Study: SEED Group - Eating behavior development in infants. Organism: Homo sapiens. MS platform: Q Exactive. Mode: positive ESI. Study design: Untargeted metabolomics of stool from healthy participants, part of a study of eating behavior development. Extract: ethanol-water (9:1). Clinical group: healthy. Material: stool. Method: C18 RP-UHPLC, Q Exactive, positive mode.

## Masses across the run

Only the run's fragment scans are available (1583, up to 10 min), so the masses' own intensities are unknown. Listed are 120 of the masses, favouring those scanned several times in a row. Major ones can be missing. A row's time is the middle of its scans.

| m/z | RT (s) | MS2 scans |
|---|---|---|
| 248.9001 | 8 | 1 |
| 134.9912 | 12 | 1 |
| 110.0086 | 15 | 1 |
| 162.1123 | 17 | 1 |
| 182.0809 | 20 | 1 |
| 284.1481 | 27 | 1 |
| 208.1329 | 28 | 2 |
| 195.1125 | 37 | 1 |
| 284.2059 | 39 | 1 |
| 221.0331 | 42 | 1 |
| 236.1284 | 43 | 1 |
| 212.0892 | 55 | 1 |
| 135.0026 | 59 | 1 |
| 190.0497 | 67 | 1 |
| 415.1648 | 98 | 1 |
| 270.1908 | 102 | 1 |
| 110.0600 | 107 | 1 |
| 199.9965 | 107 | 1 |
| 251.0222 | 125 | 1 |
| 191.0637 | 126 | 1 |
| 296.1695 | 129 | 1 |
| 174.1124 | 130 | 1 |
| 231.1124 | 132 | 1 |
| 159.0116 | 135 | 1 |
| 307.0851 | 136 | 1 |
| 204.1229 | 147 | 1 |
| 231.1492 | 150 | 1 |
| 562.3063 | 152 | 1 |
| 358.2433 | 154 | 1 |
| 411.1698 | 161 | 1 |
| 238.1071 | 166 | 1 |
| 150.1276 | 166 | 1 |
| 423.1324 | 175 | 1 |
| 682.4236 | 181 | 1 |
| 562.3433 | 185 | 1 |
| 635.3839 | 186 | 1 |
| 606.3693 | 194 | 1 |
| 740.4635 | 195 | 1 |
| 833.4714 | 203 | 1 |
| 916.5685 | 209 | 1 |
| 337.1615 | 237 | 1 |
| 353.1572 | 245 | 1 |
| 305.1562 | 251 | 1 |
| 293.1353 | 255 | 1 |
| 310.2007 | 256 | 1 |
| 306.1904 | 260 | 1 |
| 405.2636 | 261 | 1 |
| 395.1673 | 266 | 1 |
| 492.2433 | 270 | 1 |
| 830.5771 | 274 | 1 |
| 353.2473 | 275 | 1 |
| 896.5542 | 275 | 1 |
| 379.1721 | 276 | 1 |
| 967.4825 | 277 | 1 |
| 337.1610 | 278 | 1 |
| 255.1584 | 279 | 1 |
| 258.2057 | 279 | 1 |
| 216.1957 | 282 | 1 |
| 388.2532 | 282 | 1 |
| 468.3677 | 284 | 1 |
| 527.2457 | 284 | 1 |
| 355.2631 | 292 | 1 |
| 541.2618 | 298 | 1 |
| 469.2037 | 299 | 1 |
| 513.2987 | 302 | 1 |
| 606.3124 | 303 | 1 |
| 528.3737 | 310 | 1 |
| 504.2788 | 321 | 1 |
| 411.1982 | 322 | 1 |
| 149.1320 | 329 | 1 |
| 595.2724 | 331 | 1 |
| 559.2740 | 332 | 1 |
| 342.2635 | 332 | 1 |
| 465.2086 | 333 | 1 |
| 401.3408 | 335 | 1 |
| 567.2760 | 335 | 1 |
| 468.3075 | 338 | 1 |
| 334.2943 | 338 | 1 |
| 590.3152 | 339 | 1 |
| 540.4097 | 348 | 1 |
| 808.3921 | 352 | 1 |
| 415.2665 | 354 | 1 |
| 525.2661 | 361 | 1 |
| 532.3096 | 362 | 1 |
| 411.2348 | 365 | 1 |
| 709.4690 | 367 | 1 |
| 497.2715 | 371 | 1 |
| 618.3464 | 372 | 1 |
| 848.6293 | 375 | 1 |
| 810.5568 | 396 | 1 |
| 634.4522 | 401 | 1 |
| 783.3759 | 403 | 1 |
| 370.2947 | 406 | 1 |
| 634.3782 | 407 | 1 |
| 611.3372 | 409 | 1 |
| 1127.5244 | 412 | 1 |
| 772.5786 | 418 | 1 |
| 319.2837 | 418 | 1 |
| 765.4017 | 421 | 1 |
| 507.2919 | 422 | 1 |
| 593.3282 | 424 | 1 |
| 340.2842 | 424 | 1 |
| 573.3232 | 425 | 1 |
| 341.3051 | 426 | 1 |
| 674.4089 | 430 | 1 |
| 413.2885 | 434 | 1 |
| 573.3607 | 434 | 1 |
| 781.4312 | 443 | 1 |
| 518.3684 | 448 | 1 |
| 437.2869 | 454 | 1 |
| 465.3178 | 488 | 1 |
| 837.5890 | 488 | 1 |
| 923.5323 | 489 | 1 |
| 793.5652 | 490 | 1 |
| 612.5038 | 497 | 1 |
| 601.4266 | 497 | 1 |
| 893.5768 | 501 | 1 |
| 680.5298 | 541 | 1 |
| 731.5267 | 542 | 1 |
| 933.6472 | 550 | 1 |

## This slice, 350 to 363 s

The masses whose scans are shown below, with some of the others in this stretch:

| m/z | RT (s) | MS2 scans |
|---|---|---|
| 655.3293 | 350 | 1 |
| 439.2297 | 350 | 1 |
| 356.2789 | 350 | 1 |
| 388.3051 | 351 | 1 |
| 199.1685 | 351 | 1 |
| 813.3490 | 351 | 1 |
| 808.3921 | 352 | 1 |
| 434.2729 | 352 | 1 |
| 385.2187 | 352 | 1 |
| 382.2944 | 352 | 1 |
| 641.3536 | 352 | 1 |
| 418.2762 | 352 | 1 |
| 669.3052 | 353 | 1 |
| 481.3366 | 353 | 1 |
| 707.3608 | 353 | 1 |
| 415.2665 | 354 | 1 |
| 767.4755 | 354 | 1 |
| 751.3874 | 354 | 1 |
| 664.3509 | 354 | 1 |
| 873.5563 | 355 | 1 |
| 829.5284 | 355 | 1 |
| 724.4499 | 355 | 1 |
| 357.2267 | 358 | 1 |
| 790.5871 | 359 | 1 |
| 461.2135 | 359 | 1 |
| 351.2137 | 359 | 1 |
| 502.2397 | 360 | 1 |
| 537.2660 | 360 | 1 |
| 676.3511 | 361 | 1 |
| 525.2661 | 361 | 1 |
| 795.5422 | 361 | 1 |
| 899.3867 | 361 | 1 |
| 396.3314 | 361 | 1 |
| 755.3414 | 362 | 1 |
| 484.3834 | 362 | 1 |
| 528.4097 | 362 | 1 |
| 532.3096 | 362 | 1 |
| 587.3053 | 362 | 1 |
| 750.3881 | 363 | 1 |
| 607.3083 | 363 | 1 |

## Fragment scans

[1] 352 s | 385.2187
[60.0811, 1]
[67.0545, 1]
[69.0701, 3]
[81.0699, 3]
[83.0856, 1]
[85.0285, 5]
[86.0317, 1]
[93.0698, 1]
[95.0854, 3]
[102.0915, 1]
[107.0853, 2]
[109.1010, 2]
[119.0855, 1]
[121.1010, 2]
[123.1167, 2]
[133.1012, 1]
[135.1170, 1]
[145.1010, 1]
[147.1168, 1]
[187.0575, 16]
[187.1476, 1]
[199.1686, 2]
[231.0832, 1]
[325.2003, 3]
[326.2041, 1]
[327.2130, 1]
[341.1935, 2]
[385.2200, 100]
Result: By mass alone: 147.1168 C11H15+, 145.1010 C11H13+, 135.1170 C10H15+, 123.1167 C9H15+, 121.1010 C9H13+, 119.0855 C9H11+, 109.1010 C8H13+, 107.0853 C8H11+, 102.0915 C5H12NO+, 95.0854 C7H11+, 93.0698 C7H9+, 85.0285 C4H5O2+, 83.0856 C6H11+, 81.0699 C6H9+, 69.0701 C5H9+, 67.0545 C5H7+, 60.0811 C3H10N+. Often a marker: 85.0285 (the acylcarnitine marker); isomers are possible. Ranked ion formulas (unconfirmed): C24H33O2S+ 0.25; C18H34NaO7+ 0.18. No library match.

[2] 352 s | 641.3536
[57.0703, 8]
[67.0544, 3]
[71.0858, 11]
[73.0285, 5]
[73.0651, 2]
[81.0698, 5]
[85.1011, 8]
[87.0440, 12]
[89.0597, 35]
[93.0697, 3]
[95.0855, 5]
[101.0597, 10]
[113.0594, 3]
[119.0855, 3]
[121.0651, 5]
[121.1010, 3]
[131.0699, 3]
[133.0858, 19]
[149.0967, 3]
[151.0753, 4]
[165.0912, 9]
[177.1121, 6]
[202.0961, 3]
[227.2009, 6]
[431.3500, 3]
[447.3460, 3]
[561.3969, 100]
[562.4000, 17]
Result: Ion formula probably C28H58NaO12S+. This ion alone may not settle the call. Estimated probability 0.56.
Assigned peaks: 57.0703 C4H9+; 71.0858 C5H11+; 73.0285 C3H5O2+; 81.0698 C6H9+; 85.1011 C6H13+; 87.0440 C4H7O2+; 89.0597 C4H9O2+; 95.0855 C7H11+; 101.0597 C5H9O2+; 121.0651 C8H9O+; 165.0912 C10H13O2+; 177.1121 C8H17O4+; 227.2009 C14H27O2+; 561.3969 C28H58NaO9+ (SO3 lost)

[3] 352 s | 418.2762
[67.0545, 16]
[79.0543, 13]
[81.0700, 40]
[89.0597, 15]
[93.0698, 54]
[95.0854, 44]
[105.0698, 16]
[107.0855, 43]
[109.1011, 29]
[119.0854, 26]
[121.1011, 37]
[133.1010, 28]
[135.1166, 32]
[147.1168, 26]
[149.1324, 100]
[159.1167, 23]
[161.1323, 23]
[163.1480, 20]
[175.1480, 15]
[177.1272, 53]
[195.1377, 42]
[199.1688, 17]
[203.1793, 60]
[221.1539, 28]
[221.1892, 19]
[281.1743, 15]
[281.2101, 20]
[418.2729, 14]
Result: By mass alone: 163.1480 C12H19+, 161.1323 C12H17+, 159.1167 C12H15+, 149.1324 C11H17+, 147.1168 C11H15+, 135.1166 C10H15+, 121.1011 C9H13+, 119.0854 C9H11+, 109.1011 C8H13+, 107.0855 C8H11+, 105.0698 C8H9+, 95.0854 C7H11+, 93.0698 C7H9+, 89.0597 C4H9O2+, 81.0700 C6H9+, 79.0543 C6H7+, 67.0545 C5H7+. Often a marker: 89.0597 (polyethylene glycol unit); isomers are possible. Ranked ion formulas (unconfirmed): C25H40NO2S+ 0.22. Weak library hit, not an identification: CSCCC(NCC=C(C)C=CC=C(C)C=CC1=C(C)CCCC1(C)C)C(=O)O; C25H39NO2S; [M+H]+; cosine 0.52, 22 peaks.

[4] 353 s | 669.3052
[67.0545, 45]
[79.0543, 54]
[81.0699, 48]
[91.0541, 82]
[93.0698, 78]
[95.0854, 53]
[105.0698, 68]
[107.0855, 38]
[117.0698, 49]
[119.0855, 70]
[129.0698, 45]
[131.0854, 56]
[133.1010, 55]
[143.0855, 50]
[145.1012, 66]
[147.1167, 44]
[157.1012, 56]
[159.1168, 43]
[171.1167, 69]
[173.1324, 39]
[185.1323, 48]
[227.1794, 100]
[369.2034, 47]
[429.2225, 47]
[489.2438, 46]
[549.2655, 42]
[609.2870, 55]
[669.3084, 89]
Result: Neutral losses: C6H12O6 to 489.2438. By mass alone: 173.1324 C13H17+, 171.1167 C13H15+, 159.1168 C12H15+, 157.1012 C12H13+, 147.1167 C11H15+, 145.1012 C11H13+, 143.0855 C11H11+, 131.0854 C10H11+, 129.0698 C10H9+, 119.0855 C9H11+, 117.0698 C9H9+, 107.0855 C8H11+, 105.0698 C8H9+, 95.0854 C7H11+, 93.0698 C7H9+, 91.0541 C7H7+, 81.0699 C6H9+, 79.0543 C6H7+, 67.0545 C5H7+. Often a marker: 91.0541 (benzyl or tropylium); isomers are possible. Ranked ion formulas (unconfirmed): C40H45O9+ 0.45; C28H49N2O16+ 0.19. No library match.

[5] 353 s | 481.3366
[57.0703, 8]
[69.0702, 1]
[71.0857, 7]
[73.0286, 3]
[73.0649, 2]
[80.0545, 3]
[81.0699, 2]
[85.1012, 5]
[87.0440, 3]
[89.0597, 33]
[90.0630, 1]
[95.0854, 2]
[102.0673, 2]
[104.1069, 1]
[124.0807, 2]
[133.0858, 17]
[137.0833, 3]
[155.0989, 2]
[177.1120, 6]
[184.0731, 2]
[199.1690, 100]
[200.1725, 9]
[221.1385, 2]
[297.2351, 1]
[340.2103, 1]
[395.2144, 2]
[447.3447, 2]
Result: Ion formula probably C24H49O9+. Estimated probability 0.81.
Assigned peaks: 57.0703 C4H9+; 71.0857 C5H11+; 85.1012 C6H13+; 89.0597 C4H9O2+; 177.1120 C8H17O4+; 199.1690 C12H23O2+
Ranked candidates for C24H48O9 [M+H]+: CCCCCCCCCC(=O)OCCOCCOCCOCCOCCOCCOCCO 0.25; not listed 0.75

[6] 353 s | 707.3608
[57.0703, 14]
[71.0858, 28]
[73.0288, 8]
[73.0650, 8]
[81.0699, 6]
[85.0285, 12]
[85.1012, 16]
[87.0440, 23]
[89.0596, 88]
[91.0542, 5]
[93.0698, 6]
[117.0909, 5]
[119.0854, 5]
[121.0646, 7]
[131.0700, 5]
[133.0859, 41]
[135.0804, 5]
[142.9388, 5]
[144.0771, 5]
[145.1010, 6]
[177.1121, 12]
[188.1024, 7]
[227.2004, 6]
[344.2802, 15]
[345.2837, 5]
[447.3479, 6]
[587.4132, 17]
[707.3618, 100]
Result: By mass alone: 145.1010 C11H13+, 135.0804 C9H11O+, 121.0646 C8H9O+, 119.0854 C9H11+, 117.0909 C6H13O2+, 93.0698 C7H9+, 91.0542 C7H7+, 89.0596 C4H9O2+, 87.0440 C4H7O2+, 85.1012 C6H13+, 85.0285 C4H5O2+, 81.0699 C6H9+, 73.0650 C4H9O+, 73.0288 C3H5O2+, 71.0858 C5H11+, 57.0703 C4H9+. Often a marker: 89.0596 (polyethylene glycol unit); isomers are possible. No confident formula. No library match.

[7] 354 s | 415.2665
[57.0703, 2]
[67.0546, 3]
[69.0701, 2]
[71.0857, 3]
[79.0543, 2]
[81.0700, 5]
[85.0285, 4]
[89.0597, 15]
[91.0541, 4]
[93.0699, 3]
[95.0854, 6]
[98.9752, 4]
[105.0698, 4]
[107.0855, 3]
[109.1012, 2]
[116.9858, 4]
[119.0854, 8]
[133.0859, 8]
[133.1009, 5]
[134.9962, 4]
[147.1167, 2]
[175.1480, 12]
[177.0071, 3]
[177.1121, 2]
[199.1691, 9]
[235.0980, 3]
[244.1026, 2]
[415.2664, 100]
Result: Likely formula C20H40O7 ([M+Na]+, ion C20H40NaO7+). This ion alone may not settle the call. Estimated probability 0.78.
Assigned peaks: 57.0703 C4H9+; 67.0546 C5H7+; 69.0701 C5H9+; 71.0857 C5H11+; 79.0543 C6H7+; 81.0700 C6H9+; 85.0285 C4H5O2+; 89.0597 C4H9O2+; 91.0541 C7H7+; 93.0699 C7H9+; 95.0854 C7H11+; 105.0698 C8H9+; 107.0855 C8H11+; 109.1012 C8H13+; 119.0854 C9H11+; 147.1167 C11H15+; 175.1480 C13H19+; 177.1121 C8H17O4+; 199.1691 C12H23O2+; 415.2664 precursor

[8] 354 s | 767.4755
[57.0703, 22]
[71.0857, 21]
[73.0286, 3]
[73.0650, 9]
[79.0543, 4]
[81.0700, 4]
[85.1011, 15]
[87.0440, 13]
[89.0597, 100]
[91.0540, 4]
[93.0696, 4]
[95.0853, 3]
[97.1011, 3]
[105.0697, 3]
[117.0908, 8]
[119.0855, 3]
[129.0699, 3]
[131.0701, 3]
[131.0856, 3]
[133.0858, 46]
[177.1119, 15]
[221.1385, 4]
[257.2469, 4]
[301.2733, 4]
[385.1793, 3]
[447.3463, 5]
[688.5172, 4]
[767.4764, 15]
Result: Likely formula C36H72O15 ([M+Na]+, ion C36H72NaO15+). This scan alone may not settle the call. Estimated probability 0.75.
Assigned peaks: 57.0703 C4H9+; 71.0857 C5H11+; 73.0650 C4H9O+; 81.0700 C6H9+; 85.1011 C6H13+; 87.0440 C4H7O2+; 89.0597 C4H9O2+; 117.0908 C6H13O2+; 177.1119 C8H17O4+; 257.2469 C16H33O2+; 767.4764 precursor
Ranked candidates for C36H72O15 [M+Na]+: CCCCCCCCCC(=O)OCCOCCOCCOCCOCCOCCOCCOCCOCCOCCOCCOCCOCCO 0.38; not listed 0.62

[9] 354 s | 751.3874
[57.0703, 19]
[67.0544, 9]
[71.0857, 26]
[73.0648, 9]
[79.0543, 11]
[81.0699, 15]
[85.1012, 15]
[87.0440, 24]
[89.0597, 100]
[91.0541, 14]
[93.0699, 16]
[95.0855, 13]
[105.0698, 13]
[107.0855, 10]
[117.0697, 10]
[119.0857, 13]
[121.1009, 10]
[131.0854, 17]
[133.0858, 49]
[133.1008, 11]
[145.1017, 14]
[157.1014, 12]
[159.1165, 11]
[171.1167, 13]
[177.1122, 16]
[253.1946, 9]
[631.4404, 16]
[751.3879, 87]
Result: Ranked ion formulas (unconfirmed): C39H59O14+ 0.57. Top candidate: [M+H]+ of C39H58O14. Assuming C39H59O14+: fragment formulas: 253.1946 C19H25+, 177.1122 C8H17O4+, 171.1167 C13H15+, 159.1165 C12H15+, 157.1014 C12H13+, 145.1017 C11H13+, 131.0854 C10H11+, 121.1009 C9H13+, 119.0857 C9H11+, 117.0697 C9H9+, 107.0855 C8H11+, 105.0698 C8H9+, 95.0855 C7H11+, 93.0699 C7H9+, 91.0541 C7H7+, 89.0597 C4H9O2+, 87.0440 C4H7O2+, 85.1012 C6H13+, 81.0699 C6H9+, 79.0543 C6H7+, 73.0648 C4H9O+, 71.0857 C5H11+, 67.0544 C5H7+, 57.0703 C4H9+. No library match.

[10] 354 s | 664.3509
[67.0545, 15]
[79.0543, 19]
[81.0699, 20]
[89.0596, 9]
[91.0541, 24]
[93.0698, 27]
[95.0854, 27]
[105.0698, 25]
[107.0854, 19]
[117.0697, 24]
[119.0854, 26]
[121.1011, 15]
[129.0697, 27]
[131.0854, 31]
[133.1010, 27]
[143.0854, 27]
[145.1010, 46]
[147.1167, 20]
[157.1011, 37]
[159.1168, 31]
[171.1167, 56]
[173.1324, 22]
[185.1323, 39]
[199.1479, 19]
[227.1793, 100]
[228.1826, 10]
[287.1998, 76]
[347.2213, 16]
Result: By mass alone: 173.1324 C13H17+, 171.1167 C13H15+, 159.1168 C12H15+, 157.1011 C12H13+, 147.1167 C11H15+, 145.1010 C11H13+, 143.0854 C11H11+, 131.0854 C10H11+, 129.0697 C10H9+, 121.1011 C9H13+, 119.0854 C9H11+, 117.0697 C9H9+, 107.0854 C8H11+, 105.0698 C8H9+, 95.0854 C7H11+, 93.0698 C7H9+, 91.0541 C7H7+, 89.0596 C4H9O2+, 81.0699 C6H9+, 79.0543 C6H7+, 67.0545 C5H7+. Often a marker: 91.0541 (benzyl or tropylium); isomers are possible. Ranked ion formulas (unconfirmed): C31H54NO14+ 0.27. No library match.

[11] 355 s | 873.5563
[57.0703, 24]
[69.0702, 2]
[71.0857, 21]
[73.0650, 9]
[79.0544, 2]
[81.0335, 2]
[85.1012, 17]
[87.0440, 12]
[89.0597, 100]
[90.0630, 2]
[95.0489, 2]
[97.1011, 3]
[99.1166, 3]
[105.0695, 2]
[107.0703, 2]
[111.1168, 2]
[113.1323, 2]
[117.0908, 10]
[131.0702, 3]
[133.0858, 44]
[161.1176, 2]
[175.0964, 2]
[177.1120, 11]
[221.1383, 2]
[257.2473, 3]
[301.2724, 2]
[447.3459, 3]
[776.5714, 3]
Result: By mass alone: 117.0908 C6H13O2+, 89.0597 C4H9O2+, 87.0440 C4H7O2+, 85.1012 C6H13+, 73.0650 C4H9O+, 71.0857 C5H11+, 57.0703 C4H9+. Often a marker: 89.0597 (polyethylene glycol unit); isomers are possible. No confident formula. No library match.

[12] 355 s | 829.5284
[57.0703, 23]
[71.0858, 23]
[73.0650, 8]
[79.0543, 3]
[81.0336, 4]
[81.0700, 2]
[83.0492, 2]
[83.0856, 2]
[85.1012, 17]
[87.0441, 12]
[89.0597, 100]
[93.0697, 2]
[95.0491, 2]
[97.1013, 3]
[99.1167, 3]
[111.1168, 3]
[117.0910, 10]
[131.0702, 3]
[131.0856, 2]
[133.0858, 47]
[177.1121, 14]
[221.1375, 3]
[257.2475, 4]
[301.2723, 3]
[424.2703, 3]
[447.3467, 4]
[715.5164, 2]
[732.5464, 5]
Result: By mass alone: 117.0910 C6H13O2+, 89.0597 C4H9O2+, 87.0441 C4H7O2+, 85.1012 C6H13+, 73.0650 C4H9O+, 71.0858 C5H11+, 57.0703 C4H9+. Often a marker: 89.0597 (polyethylene glycol unit); isomers are possible. No confident formula. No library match.

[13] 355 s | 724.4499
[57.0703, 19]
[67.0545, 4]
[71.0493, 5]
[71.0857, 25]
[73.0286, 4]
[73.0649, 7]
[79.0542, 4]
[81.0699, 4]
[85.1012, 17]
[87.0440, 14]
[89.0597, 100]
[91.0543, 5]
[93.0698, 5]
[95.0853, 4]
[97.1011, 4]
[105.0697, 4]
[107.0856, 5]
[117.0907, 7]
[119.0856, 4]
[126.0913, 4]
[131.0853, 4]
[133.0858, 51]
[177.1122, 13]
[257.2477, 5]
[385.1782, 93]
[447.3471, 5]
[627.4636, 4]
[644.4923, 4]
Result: Tentatively CCCCCCCCCCCCOCCOCCOCCOCCOCCOCCOCCOCCOCCOCCOS(=O)(=O)O or a related isomer (C32H66O14S, [M+NH4]+). Estimated probability 0.57.
Assigned peaks: 57.0703 C4H9+; 71.0493 C4H7O+; 71.0857 C5H11+; 73.0649 C4H9O+; 81.0699 C6H9+; 85.1012 C6H13+; 87.0440 C4H7O2+; 89.0597 C4H9O2+; 91.0543 C7H7+; 93.0698 C7H9+; 105.0697 C8H9+; 107.0856 C8H11+; 117.0907 C6H13O2+; 131.0853 C10H11+; 177.1122 C8H17O4+; 257.2477 C16H33O2+

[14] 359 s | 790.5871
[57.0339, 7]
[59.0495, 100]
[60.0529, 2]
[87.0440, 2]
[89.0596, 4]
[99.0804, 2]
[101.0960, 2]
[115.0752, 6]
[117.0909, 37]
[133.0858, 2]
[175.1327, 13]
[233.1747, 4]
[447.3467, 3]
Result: [M+NH4]+ of C39H80O14, probably CC(O)COC(C)COC(C)COC(C)COC(C)COC(C)COC(C)COC(C)COC(C)COC(C)COC(C)COC(C)COC(C)CO. Estimated probability 0.77. Class: Organooxygen compounds.
Assigned peaks: 57.0339 C3H5O+; 59.0495 C3H7O+; 89.0596 C4H9O2+; 115.0752 C6H11O2+; 117.0909 C6H13O2+; 175.1327 C9H19O3+
Ranked candidates for C39H80O14 [M+NH4]+: CC(O)COC(C)COC(C)COC(C)COC(C)COC(C)COC(C)COC(C)COC(C)COC(C)COC(C)COC(C)COC(C)CO 0.77; not listed 0.23

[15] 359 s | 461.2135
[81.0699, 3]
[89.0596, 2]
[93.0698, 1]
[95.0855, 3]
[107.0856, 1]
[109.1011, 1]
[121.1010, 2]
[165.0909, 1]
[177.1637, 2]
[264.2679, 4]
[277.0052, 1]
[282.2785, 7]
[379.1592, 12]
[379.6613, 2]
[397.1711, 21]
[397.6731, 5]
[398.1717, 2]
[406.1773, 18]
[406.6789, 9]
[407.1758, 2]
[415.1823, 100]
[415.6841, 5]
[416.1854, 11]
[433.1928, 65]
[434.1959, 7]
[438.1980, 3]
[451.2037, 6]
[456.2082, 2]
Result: No confident formula. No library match.

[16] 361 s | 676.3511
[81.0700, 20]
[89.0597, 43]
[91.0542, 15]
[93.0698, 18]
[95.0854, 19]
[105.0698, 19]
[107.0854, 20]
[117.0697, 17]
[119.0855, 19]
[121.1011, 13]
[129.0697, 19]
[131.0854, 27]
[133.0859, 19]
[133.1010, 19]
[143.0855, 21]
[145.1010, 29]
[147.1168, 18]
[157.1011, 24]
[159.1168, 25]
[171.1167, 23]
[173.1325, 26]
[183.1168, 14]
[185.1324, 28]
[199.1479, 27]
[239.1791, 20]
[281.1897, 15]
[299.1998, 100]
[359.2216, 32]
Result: By mass alone: 173.1325 C13H17+, 171.1167 C13H15+, 159.1168 C12H15+, 157.1011 C12H13+, 147.1168 C11H15+, 145.1010 C11H13+, 143.0855 C11H11+, 131.0854 C10H11+, 129.0697 C10H9+, 121.1011 C9H13+, 119.0855 C9H11+, 117.0697 C9H9+, 107.0854 C8H11+, 105.0698 C8H9+, 95.0854 C7H11+, 93.0698 C7H9+, 91.0542 C7H7+, 89.0597 C4H9O2+, 81.0700 C6H9+. Often a marker: 91.0542 (benzyl or tropylium), 89.0597 (polyethylene glycol unit); isomers are possible. Ranked ion formulas (unconfirmed): C32H54NO14+ 0.29. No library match.

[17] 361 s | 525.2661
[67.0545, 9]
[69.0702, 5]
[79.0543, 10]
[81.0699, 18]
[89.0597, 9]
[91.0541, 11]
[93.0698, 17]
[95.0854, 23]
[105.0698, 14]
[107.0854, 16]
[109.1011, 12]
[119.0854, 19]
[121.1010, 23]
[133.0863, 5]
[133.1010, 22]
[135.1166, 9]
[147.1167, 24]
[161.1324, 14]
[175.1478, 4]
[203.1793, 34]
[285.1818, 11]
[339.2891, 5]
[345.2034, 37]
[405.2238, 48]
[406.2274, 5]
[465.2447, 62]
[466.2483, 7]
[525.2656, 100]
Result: Neutral losses: C2H4O2 to 465.2447, C6H12O6 to 345.2034. By mass alone: 161.1324 C12H17+, 147.1167 C11H15+, 135.1166 C10H15+, 121.1010 C9H13+, 119.0854 C9H11+, 109.1011 C8H13+, 107.0854 C8H11+, 105.0698 C8H9+, 95.0854 C7H11+, 93.0698 C7H9+, 91.0541 C7H7+, 89.0597 C4H9O2+, 81.0699 C6H9+, 79.0543 C6H7+, 69.0702 C5H9+, 67.0545 C5H7+. Often a marker: 91.0541 (benzyl or tropylium); isomers are possible. Ranked ion formulas (unconfirmed): C22H41N2O12+ 0.24. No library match.

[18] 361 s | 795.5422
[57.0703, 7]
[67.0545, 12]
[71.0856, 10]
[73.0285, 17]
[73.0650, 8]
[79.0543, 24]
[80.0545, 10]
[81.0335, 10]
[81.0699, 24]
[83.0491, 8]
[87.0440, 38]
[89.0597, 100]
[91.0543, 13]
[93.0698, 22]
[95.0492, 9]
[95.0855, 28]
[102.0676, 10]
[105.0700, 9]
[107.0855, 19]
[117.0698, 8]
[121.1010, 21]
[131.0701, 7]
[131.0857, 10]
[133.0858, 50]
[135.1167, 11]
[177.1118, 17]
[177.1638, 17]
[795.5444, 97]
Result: Elutes with scan 14, and together they fit one molecule, C39H80O14, as [M+NH4]+ there and [M+Na]+ here. [M+Na]+ of C39H80O14, probably CC(O)COC(C)COC(C)COC(C)COC(C)COC(C)COC(C)COC(C)COC(C)COC(C)COC(C)COC(C)COC(C)CO. Estimated probability 0.70. Class: Organooxygen compounds. This ion alone may not settle the call.
Assigned peaks: 57.0703 C4H9+; 67.0545 C5H7+; 71.0856 C5H11+; 73.0285 C3H5O2+; 73.0650 C4H9O+; 79.0543 C6H7+; 81.0335 C5H5O+; 81.0699 C6H9+; 83.0491 C5H7O+; 87.0440 C4H7O2+; 89.0597 C4H9O2+; 91.0543 C7H7+; 93.0698 C7H9+; 95.0492 C6H7O+; 95.0855 C7H11+; 105.0700 C8H9+; 107.0855 C8H11+; 117.0698 C9H9+; 121.1010 C9H13+; 131.0701 C6H11O3+; 131.0857 C10H11+; 135.1167 C10H15+; 177.1118 C8H17O4+; 177.1638 C13H21+; 795.5444 precursor

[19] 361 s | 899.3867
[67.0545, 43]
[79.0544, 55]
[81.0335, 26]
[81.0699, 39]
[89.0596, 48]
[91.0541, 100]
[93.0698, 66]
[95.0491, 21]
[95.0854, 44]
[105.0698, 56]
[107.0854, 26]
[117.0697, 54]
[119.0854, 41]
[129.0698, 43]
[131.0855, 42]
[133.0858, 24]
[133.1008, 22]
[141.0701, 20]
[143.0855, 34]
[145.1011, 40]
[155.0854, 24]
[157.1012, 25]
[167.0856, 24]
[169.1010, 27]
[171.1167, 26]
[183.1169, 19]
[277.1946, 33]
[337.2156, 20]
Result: By mass alone: 171.1167 C13H15+, 169.1010 C13H13+, 157.1012 C12H13+, 155.0854 C12H11+, 145.1011 C11H13+, 143.0855 C11H11+, 141.0701 C11H9+, 131.0855 C10H11+, 129.0698 C10H9+, 119.0854 C9H11+, 117.0697 C9H9+, 107.0854 C8H11+, 105.0698 C8H9+, 95.0854 C7H11+, 95.0491 C6H7O+, 93.0698 C7H9+, 91.0541 C7H7+, 89.0596 C4H9O2+, 81.0699 C6H9+, 81.0335 C5H5O+, 79.0544 C6H7+, 67.0545 C5H7+. Often a marker: 91.0541 (benzyl or tropylium), 89.0596 (polyethylene glycol unit); isomers are possible. No confident formula. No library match.

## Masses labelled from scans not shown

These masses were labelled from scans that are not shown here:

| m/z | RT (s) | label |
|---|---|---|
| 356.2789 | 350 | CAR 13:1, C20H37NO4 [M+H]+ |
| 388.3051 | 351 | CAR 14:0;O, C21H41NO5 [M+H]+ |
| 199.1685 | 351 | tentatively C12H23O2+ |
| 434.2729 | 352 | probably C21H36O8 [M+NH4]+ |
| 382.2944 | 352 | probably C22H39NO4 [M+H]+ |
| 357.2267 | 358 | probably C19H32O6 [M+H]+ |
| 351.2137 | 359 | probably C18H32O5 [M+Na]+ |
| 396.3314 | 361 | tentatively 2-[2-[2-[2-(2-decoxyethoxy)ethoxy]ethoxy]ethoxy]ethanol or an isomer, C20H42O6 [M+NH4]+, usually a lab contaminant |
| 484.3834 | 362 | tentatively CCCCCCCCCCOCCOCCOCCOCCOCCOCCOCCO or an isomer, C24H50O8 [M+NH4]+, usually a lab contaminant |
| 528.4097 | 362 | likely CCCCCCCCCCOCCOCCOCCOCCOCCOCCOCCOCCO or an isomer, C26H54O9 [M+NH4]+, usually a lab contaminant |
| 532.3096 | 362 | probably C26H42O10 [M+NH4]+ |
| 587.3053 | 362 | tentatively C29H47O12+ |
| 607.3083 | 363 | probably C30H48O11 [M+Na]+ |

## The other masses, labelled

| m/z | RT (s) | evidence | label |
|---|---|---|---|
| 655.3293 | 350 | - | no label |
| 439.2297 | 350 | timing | probably [M+Na]+ of the molecule that gives 434.2729 (C21H36O8) |
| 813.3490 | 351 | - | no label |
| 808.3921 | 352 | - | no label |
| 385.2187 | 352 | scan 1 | no label |
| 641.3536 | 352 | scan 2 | tentatively C28H58NaO12S+ |
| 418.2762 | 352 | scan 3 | no label |
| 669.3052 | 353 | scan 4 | no label |
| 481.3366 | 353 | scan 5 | tentatively C24H49O9+ |
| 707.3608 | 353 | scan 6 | no label |
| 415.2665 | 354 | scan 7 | probably C20H40O7 [M+Na]+ |
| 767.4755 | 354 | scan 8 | probably C36H72O15 [M+Na]+ |
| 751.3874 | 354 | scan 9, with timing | probably [M+2Na-H]+ of the molecule that gives 724.4499 (C32H66O14S), usually a lab contaminant |
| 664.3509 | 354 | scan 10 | no label |
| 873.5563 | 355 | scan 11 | no label |
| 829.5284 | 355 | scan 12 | no label |
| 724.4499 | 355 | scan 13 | tentatively CCCCCCCCCCCCOCCOCCOCCOCCOCCOCCOCCOCCOCCOCCOS(=O)(=O)O or an isomer, C32H66O14S [M+NH4]+, usually a lab contaminant |
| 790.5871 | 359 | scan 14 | likely CC(O)COC(C)COC(C)COC(C)COC(C)COC(C)COC(C)COC(C)COC(C)COC(C)COC(C)COC(C)COC(C)CO, C39H80O14 [M+NH4]+, usually a lab contaminant |
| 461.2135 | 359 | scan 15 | no label |
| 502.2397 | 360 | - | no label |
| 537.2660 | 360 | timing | probably [M+Na]+ of the molecule that gives 532.3096 (C26H42O10) |
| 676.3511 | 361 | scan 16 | no label |
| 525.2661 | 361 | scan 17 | no label |
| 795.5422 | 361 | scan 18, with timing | probably [M+Na]+ of the molecule that gives 790.5871 (C39H80O14), usually a lab contaminant |
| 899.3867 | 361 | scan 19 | no label |
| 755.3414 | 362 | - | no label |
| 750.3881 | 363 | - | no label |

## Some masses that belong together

- At 352 s, 2 masses probably come from one molecule, C21H36O8: 434.2729 [M+NH4]+ and 439.2297 [M+Na]+.
- At 355 s, 2 masses probably come from one molecule, tentatively CCCCCCCCCCCCOCCOCCOCCOCCOCCOCCOCCOCCOCCOCCOS(=O)(=O)O or an isomer (C32H66O14S), usually a lab contaminant: 724.4499 [M+NH4]+ and 751.3874 [M+2Na-H]+.
- At 359 s, 2 masses probably come from one molecule, likely CC(O)COC(C)COC(C)COC(C)COC(C)COC(C)COC(C)COC(C)COC(C)COC(C)COC(C)COC(C)COC(C)CO (C39H80O14), usually a lab contaminant: 790.5871 [M+NH4]+ and 795.5422 [M+Na]+.
- At 362 s, 2 masses probably come from one molecule, C26H42O10: 532.3096 [M+NH4]+ and 537.2660 [M+Na]+.